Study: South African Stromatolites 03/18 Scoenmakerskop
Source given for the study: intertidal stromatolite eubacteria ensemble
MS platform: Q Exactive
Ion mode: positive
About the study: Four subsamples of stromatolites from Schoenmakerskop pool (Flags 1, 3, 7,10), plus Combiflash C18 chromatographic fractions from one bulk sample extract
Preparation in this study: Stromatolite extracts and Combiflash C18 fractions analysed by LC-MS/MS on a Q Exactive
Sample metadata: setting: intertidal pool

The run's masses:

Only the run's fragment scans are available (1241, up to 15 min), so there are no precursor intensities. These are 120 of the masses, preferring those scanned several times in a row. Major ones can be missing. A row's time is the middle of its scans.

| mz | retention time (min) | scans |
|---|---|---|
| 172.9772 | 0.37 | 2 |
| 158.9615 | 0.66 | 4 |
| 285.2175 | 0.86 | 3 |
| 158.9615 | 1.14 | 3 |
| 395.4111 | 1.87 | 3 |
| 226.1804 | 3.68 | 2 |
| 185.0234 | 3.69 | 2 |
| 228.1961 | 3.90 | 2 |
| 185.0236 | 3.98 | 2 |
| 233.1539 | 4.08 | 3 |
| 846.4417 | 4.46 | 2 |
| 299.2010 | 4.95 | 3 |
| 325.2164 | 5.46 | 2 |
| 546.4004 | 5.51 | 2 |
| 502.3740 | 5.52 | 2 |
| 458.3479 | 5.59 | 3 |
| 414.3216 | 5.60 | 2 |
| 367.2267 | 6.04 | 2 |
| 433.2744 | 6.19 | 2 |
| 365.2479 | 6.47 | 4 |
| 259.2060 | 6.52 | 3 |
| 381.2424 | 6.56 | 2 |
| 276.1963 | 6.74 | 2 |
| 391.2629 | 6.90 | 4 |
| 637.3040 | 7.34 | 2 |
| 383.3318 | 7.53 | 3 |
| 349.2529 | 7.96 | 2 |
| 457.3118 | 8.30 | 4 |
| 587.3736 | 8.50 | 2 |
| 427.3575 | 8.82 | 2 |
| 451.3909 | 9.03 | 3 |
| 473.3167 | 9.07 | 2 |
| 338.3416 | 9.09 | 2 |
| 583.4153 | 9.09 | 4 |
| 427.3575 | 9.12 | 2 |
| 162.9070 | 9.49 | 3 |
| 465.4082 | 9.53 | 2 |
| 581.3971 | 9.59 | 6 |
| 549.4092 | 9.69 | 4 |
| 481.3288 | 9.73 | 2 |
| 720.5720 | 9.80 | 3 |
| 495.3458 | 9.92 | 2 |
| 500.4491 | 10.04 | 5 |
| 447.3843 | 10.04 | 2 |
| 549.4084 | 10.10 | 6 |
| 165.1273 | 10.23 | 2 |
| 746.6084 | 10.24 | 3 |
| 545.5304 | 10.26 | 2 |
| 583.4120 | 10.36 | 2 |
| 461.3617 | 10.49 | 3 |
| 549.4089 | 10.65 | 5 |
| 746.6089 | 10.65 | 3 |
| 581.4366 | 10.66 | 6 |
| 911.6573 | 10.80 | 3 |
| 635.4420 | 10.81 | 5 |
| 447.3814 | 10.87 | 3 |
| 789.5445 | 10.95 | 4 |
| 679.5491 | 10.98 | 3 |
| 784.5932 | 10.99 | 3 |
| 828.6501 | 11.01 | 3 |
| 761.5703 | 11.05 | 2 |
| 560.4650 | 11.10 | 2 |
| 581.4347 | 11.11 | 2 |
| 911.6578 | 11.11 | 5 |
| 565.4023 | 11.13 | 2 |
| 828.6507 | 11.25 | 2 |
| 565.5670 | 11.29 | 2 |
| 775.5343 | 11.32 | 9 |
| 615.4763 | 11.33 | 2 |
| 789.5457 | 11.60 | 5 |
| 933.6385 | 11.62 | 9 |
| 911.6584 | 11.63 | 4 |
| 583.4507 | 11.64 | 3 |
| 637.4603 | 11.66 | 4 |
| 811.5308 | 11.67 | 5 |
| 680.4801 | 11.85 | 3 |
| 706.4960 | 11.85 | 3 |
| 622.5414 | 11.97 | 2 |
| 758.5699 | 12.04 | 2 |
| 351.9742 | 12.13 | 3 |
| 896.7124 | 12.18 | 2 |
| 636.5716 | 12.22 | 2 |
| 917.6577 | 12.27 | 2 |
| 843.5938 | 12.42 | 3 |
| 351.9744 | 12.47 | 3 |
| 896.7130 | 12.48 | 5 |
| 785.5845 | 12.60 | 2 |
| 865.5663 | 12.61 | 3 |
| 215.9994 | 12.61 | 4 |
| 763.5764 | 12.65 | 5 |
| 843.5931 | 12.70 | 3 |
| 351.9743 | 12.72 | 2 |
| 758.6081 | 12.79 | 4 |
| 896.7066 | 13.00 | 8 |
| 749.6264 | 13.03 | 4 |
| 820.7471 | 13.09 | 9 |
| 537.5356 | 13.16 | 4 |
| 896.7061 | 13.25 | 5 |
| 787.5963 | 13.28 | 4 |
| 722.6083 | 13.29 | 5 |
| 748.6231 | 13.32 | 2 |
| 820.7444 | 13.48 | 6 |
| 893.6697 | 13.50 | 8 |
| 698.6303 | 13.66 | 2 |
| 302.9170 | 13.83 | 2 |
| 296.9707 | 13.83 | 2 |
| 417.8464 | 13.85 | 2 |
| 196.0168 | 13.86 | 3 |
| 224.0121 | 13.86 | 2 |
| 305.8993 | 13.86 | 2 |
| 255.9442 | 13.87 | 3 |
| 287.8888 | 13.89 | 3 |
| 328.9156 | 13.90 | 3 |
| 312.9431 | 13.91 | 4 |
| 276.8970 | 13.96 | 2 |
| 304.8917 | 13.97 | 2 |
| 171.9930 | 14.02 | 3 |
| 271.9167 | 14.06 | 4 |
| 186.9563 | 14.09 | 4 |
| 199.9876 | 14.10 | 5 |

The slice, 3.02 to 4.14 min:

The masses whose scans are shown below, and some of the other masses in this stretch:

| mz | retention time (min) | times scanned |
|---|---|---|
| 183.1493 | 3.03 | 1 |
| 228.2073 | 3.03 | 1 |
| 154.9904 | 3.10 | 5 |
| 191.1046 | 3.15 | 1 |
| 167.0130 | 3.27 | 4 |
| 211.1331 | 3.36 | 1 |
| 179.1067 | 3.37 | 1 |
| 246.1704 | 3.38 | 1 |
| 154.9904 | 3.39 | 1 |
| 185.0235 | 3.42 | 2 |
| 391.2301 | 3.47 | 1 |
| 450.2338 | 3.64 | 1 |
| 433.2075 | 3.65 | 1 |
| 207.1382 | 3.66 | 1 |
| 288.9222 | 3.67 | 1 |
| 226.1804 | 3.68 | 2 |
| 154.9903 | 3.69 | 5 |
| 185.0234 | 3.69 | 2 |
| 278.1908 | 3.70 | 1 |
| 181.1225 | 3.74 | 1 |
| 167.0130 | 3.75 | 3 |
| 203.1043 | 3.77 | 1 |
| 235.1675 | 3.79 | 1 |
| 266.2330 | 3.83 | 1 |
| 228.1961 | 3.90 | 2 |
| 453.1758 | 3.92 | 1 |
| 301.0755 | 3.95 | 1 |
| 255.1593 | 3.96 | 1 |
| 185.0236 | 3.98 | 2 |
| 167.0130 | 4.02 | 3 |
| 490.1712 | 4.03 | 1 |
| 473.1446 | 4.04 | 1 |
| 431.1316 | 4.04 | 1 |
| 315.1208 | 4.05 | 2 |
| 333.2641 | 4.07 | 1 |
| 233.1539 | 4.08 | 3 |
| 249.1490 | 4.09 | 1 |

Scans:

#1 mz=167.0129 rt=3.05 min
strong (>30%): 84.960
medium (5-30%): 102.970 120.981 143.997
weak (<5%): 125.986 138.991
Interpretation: Likely inorganic or metal-containing ion.

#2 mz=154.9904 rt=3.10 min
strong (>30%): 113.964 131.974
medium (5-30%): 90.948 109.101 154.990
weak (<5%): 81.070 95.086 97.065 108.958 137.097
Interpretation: Reads as iron adduct ion (FeC4H7N2O+).

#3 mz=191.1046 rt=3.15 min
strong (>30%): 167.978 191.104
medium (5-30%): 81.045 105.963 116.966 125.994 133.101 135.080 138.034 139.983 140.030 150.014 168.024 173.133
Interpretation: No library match. Formula: undetermined.

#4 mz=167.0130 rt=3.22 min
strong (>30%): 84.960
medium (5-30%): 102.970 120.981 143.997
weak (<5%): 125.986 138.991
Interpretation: Likely inorganic or metal-containing ion.

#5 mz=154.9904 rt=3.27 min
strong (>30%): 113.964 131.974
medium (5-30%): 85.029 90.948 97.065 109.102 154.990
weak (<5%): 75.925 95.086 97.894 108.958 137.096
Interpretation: Reads as iron adduct ion (FeC4H7N2O+).

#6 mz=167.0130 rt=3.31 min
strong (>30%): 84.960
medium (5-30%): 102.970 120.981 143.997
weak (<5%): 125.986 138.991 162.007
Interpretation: Likely inorganic or metal-containing ion.

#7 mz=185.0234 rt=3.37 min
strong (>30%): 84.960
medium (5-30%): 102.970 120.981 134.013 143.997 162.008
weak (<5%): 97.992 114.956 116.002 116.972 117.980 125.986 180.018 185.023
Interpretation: Reads as calcium adduct ion (CaC5H9N2O3+).

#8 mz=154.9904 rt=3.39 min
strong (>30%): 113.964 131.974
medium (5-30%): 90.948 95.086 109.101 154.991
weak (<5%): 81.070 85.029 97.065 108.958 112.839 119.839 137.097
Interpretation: Reads as iron adduct ion (FeC4H7N2O+).

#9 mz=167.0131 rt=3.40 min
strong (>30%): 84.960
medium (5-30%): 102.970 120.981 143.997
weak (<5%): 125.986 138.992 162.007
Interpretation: Likely inorganic or metal-containing ion.

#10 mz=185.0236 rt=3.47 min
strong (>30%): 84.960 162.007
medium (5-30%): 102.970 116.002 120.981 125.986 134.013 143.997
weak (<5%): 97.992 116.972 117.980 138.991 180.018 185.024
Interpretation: Reads as calcium adduct ion (CaC5H9N2O3+).

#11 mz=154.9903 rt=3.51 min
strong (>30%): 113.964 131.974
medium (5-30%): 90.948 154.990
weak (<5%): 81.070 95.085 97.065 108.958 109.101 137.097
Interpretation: Reads as iron adduct ion (FeC4H7N2O+).

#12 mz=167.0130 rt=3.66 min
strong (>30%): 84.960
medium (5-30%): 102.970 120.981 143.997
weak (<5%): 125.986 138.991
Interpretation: Likely inorganic or metal-containing ion.

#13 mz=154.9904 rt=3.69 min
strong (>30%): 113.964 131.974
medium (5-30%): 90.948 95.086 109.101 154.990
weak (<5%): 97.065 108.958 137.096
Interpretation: Reads as iron adduct ion (FeC4H7N2O+).

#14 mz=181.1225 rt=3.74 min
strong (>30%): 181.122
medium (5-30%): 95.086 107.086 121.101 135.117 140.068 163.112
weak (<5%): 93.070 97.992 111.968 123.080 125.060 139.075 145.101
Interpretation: [M+H]+ of C11H16O2; best candidate, uncertain: Dihydroactinidiolide, CC1(C)CCCC2(C)OC(=O)C=C12. Likely class: Benzofurans.
Annotated peaks: 181.122 = C11H17O2+ (precursor); 163.112 = C11H15O+ (loss of H2O); 145.101 = C11H13+ (loss of 2 H2O); 139.075 = C8H11O2+ (loss of C3H6); 135.117 = C10H15+ (loss of CH2O2); 125.060 = C7H9O2+ (loss of C4H8); 123.080 = C8H11O+ (loss of C3H6O); 121.101 = C9H13+ (loss of C2H4O2); 107.086 = C8H11+ (loss of C3H6O2); 95.086 = C7H11+ (loss of C4H6O2); 93.070 = C7H9+ (loss of C4H8O2)
Chance of each structure for C11H16O2 [M+H]+: Dihydroactinidiolide, CC1(C)CCCC2(C)OC(=O)C=C12: 67%; not listed: 33%

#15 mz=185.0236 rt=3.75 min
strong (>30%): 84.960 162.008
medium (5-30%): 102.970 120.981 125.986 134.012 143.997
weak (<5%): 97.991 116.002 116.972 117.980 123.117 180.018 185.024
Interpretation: Reads as calcium adduct ion (CaC5H9N2O3+).

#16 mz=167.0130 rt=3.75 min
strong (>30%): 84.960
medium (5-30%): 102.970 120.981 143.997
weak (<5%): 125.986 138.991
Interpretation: Likely inorganic or metal-containing ion.

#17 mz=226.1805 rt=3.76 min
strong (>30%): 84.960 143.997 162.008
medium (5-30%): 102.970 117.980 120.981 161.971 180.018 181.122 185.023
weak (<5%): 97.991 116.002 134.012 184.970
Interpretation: Ion formula probably C13H24NO2+. This scan alone may not settle the call. Much of the strong signal is not assigned to this ion.

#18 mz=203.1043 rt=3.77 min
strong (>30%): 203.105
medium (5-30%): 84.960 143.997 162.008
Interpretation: Elutes with scan 14, and the two masses fit one molecule, C11H16O2, as [M+H]+ there and [M+Na]+ here. That would make the ion C11H16NaO2+.

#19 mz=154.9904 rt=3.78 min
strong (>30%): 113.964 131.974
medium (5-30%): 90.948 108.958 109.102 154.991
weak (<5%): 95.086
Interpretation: Reads as iron adduct ion (FeC4H7N2O+).

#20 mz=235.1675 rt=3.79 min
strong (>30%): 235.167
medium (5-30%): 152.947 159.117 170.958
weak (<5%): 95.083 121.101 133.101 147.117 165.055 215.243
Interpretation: The ion is C13H24NaO2+. Another ion of the same compound would help confirm this.

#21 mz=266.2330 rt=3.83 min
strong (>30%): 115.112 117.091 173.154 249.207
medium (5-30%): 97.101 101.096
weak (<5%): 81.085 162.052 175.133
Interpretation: [M+NH4]+ of C13H28O4; best candidate, uncertain: Tri(propylene glycol) butyl ether, CCCCOCC(C)OCC(C)OCC(C)O. Likely class: Organooxygen compounds.
Annotated peaks: 249.207 = C13H29O4+ (loss of NH3); 173.154 = C10H21O2+; 117.091 = C6H13O2+; 115.112 = C7H15O+; 101.096 = C6H13O+; 97.101 = C7H13+
Chance of each structure for C13H28O4 [M+NH4]+: Tri(propylene glycol) butyl ether, CCCCOCC(C)OCC(C)OCC(C)O: 58%; 3-[3-(3-butoxypropoxy)propoxy]propan-1-ol, CCCCOCCCOCCCOCCCO: 8%; not listed: 34%

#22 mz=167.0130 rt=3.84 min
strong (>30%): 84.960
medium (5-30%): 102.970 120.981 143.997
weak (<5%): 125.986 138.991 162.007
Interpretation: Likely inorganic or metal-containing ion.

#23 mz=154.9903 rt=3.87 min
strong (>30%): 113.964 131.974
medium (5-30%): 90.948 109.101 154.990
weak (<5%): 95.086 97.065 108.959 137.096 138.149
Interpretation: Reads as iron adduct ion (FeC4H7N2O+).

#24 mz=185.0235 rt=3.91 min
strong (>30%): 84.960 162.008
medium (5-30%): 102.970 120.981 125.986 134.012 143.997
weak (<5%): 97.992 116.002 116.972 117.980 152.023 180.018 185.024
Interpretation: Reads as calcium adduct ion (CaC5H9N2O3+).

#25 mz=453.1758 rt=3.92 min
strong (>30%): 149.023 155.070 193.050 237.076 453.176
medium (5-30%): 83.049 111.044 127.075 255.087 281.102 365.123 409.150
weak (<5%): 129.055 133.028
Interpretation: [M+H]+ of C22H28O10; a weak lead is O=C1CCCCC(=O)OCCOCCOC(=O)c2cccc(c2)C(=O)OCCOCCO1 or something close to it. Likely class: Carboxylic acids and derivatives.
Annotated peaks: 453.176 = C22H29O10+ (precursor); 409.150 = C20H25O9+ (loss of C2H4O); 365.123 = C18H21O8+ (loss of C4H8O2); 281.102 = C14H17O6+; 255.087 = C12H15O6+; 237.076 = C12H13O5+; 193.050 = C10H9O4+; 155.070 = C8H11O3+; 149.023 = C8H5O3+; 127.075 = C7H11O2+; 111.044 = C6H7O2+; 83.049 = C5H7O+

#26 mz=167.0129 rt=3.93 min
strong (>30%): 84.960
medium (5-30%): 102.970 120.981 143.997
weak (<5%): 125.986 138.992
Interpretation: Likely inorganic or metal-containing ion.

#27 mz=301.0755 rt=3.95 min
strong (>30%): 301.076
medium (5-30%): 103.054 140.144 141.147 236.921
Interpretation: Ion formula probably C14H13N4O2S+. This scan alone may not settle the call.

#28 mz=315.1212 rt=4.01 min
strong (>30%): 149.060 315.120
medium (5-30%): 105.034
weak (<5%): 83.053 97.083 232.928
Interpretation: [M+Na]+ of C16H20O5; best candidate, uncertain: 2-[2-(2-prop-2-ynoxyethoxy)ethoxy]ethyl benzoate, C#CCOCCOCCOCCOC(=O)c1ccccc1.
Annotated peaks: 315.120 = C16H20NaO5+ (precursor); 149.060 = C9H9O2+; 105.034 = C7H5O+
Chance of each structure for C16H20O5 [M+Na]+: 2-[2-(2-prop-2-ynoxyethoxy)ethoxy]ethyl benzoate, C#CCOCCOCCOCCOC(=O)c1ccccc1: 55%; 2-[2-(3,4-dihydro-2H-pyran-2-yloxy)ethoxy]ethyl benzoate, O=C(OCCOCCOC1CCC=CO1)c1ccccc1: 3%; not listed: 42%

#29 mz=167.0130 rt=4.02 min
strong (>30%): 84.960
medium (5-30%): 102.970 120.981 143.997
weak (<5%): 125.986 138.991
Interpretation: Likely inorganic or metal-containing ion.

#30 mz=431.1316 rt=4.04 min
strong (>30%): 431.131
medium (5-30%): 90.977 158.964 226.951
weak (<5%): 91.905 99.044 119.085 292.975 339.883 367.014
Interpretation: The ion is C20H24NaO9+. Another ion of the same compound would help confirm this.

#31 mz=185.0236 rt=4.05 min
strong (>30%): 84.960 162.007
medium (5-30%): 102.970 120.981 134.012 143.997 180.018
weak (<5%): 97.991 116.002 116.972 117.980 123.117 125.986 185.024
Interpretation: Reads as calcium adduct ion (CaC5H9N2O3+).

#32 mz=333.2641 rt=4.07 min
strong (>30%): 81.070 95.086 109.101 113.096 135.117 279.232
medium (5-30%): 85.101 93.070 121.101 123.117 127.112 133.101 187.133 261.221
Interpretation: Likely formula C18H36O5 ([M+H]+, ion C18H37O5+). Likely class: Fatty Acyls.
Annotated peaks: 279.232 = C18H31O2+ (loss of 3 H2O); 261.221 = C18H29O+; 187.133 = C10H19O3+; 135.117 = C10H15+; 133.101 = C10H13+; 127.112 = C8H15O+; 123.117 = C9H15+; 121.101 = C9H13+; 113.096 = C7H13O+; 109.101 = C8H13+; 95.086 = C7H11+; 93.070 = C7H9+; 85.101 = C6H13+; 81.070 = C6H9+
Chance of each structure for C18H36O5 [M+H]+: 9,11,12-trihydroxyoctadecanoic acid, CCCCCCC(O)C(O)CC(O)CCCCCCCC(=O)O: 9%; 10,11,12-trihydroxyoctadecanoic acid, CCCCCCC(O)C(O)C(O)CCCCCCCCC(=O)O: 6%; 9,10,12-trihydroxyoctadecanoic acid, CCCCCCC(O)CC(O)C(O)CCCCCCCC(=O)O: 5%; not listed: 80%

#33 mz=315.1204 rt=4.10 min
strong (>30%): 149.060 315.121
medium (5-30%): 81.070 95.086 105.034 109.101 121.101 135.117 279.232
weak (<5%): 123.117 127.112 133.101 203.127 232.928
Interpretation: Likely formula C16H20O5 ([M+Na]+, ion C16H20NaO5+). This scan alone may not settle the call.
Annotated peaks: 315.121 = C16H20NaO5+ (precursor); 149.060 = C9H9O2+; 135.117 = C10H15+; 133.101 = C10H13+; 127.112 = C8H15O+; 123.117 = C9H15+; 121.101 = C9H13+; 109.101 = C8H13+; 105.034 = C7H5O+; 95.086 = C7H11+; 81.070 = C6H9+
Chance of each structure for C16H20O5 [M+Na]+: 2-[2-(2-prop-2-ynoxyethoxy)ethoxy]ethyl benzoate, C#CCOCCOCCOCCOC(=O)c1ccccc1: 39%; not listed: 61%

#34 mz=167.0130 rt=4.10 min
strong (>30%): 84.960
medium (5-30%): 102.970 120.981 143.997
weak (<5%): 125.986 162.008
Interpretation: Likely inorganic or metal-containing ion.

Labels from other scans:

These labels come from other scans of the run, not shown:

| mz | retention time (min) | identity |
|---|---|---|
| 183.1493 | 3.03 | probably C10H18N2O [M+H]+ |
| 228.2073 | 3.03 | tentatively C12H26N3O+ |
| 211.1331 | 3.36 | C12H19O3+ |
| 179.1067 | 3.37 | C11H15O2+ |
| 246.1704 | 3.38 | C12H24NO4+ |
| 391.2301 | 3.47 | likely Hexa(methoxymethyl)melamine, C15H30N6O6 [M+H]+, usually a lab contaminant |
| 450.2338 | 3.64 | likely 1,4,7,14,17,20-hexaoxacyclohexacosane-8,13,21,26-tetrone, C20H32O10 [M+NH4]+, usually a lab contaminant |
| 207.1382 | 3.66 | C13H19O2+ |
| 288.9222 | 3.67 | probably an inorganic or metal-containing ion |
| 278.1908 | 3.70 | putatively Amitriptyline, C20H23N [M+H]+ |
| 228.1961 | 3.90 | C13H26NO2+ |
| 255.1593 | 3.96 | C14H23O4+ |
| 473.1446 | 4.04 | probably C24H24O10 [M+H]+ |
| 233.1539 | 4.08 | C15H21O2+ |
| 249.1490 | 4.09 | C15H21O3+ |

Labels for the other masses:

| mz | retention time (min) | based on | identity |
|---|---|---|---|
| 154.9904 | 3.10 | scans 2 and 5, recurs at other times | probably an iron adduct ion (perhaps background, or a peak's tail) |
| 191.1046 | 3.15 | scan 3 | no label |
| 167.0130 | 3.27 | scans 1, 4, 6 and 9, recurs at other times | probably an inorganic or metal-containing ion (perhaps background, or a peak's tail) |
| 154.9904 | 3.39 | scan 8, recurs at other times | probably an iron adduct ion (perhaps background, or a peak's tail) |
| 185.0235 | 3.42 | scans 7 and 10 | probably a calcium adduct ion |
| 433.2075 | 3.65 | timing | probably [M+H]+ of the molecule that gives 450.2338 (C20H32O10), usually a lab contaminant |
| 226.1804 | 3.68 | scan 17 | tentatively C13H24NO2+ (the spectrum may be mixed) |
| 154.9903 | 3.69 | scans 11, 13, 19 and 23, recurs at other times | probably an iron adduct ion (perhaps background, or a peak's tail) |
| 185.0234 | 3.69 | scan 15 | probably a calcium adduct ion |
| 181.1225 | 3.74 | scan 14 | tentatively Dihydroactinidiolide, C11H16O2 [M+H]+ |
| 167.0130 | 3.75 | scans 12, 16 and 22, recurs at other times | probably an inorganic or metal-containing ion (perhaps background, or a peak's tail) |
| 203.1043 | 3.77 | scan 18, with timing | probably [M+Na]+ of the molecule that gives 181.1225 (tentatively Dihydroactinidiolide) |
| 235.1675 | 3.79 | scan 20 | probably C13H24NaO2+ |
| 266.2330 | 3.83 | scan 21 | tentatively Tri(propylene glycol) butyl ether, C13H28O4 [M+NH4]+, usually a lab contaminant |
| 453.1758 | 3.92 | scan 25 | tentatively O=C1CCCCC(=O)OCCOCCOC(=O)c2cccc(c2)C(=O)OCCOCCO1 or an isomer, C22H28O10 [M+H]+, usually a lab contaminant |
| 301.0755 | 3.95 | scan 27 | tentatively C14H13N4O2S+ |
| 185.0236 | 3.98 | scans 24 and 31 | probably a calcium adduct ion |
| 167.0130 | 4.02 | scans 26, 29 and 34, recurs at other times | probably an inorganic or metal-containing ion (perhaps background, or a peak's tail) |
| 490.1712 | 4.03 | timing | probably [M+NH4]+ of the molecule that gives 473.1446 (C24H24O10) |
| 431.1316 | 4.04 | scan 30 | probably C20H24NaO9+ |
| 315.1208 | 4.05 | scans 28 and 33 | tentatively 2-[2-(2-prop-2-ynoxyethoxy)ethoxy]ethyl benzoate, C16H20O5 [M+Na]+, usually a lab contaminant |
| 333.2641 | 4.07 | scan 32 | probably C18H36O5 [M+H]+ |

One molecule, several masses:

- At 3.64 min, 2 masses probably come from one molecule, likely 1,4,7,14,17,20-hexaoxacyclohexacosane-8,13,21,26-tetrone (C20H32O10), usually a lab contaminant: 450.2338 [M+NH4]+ and 433.2075 [M+H]+.
- At 3.74 min, 2 masses probably come from one molecule, tentatively Dihydroactinidiolide (C11H16O2): 181.1225 [M+H]+ and 203.1043 [M+Na]+.
- At 4.04 min, 2 masses probably come from one molecule, C24H24O10: 473.1446 [M+H]+ and 490.1712 [M+NH4]+.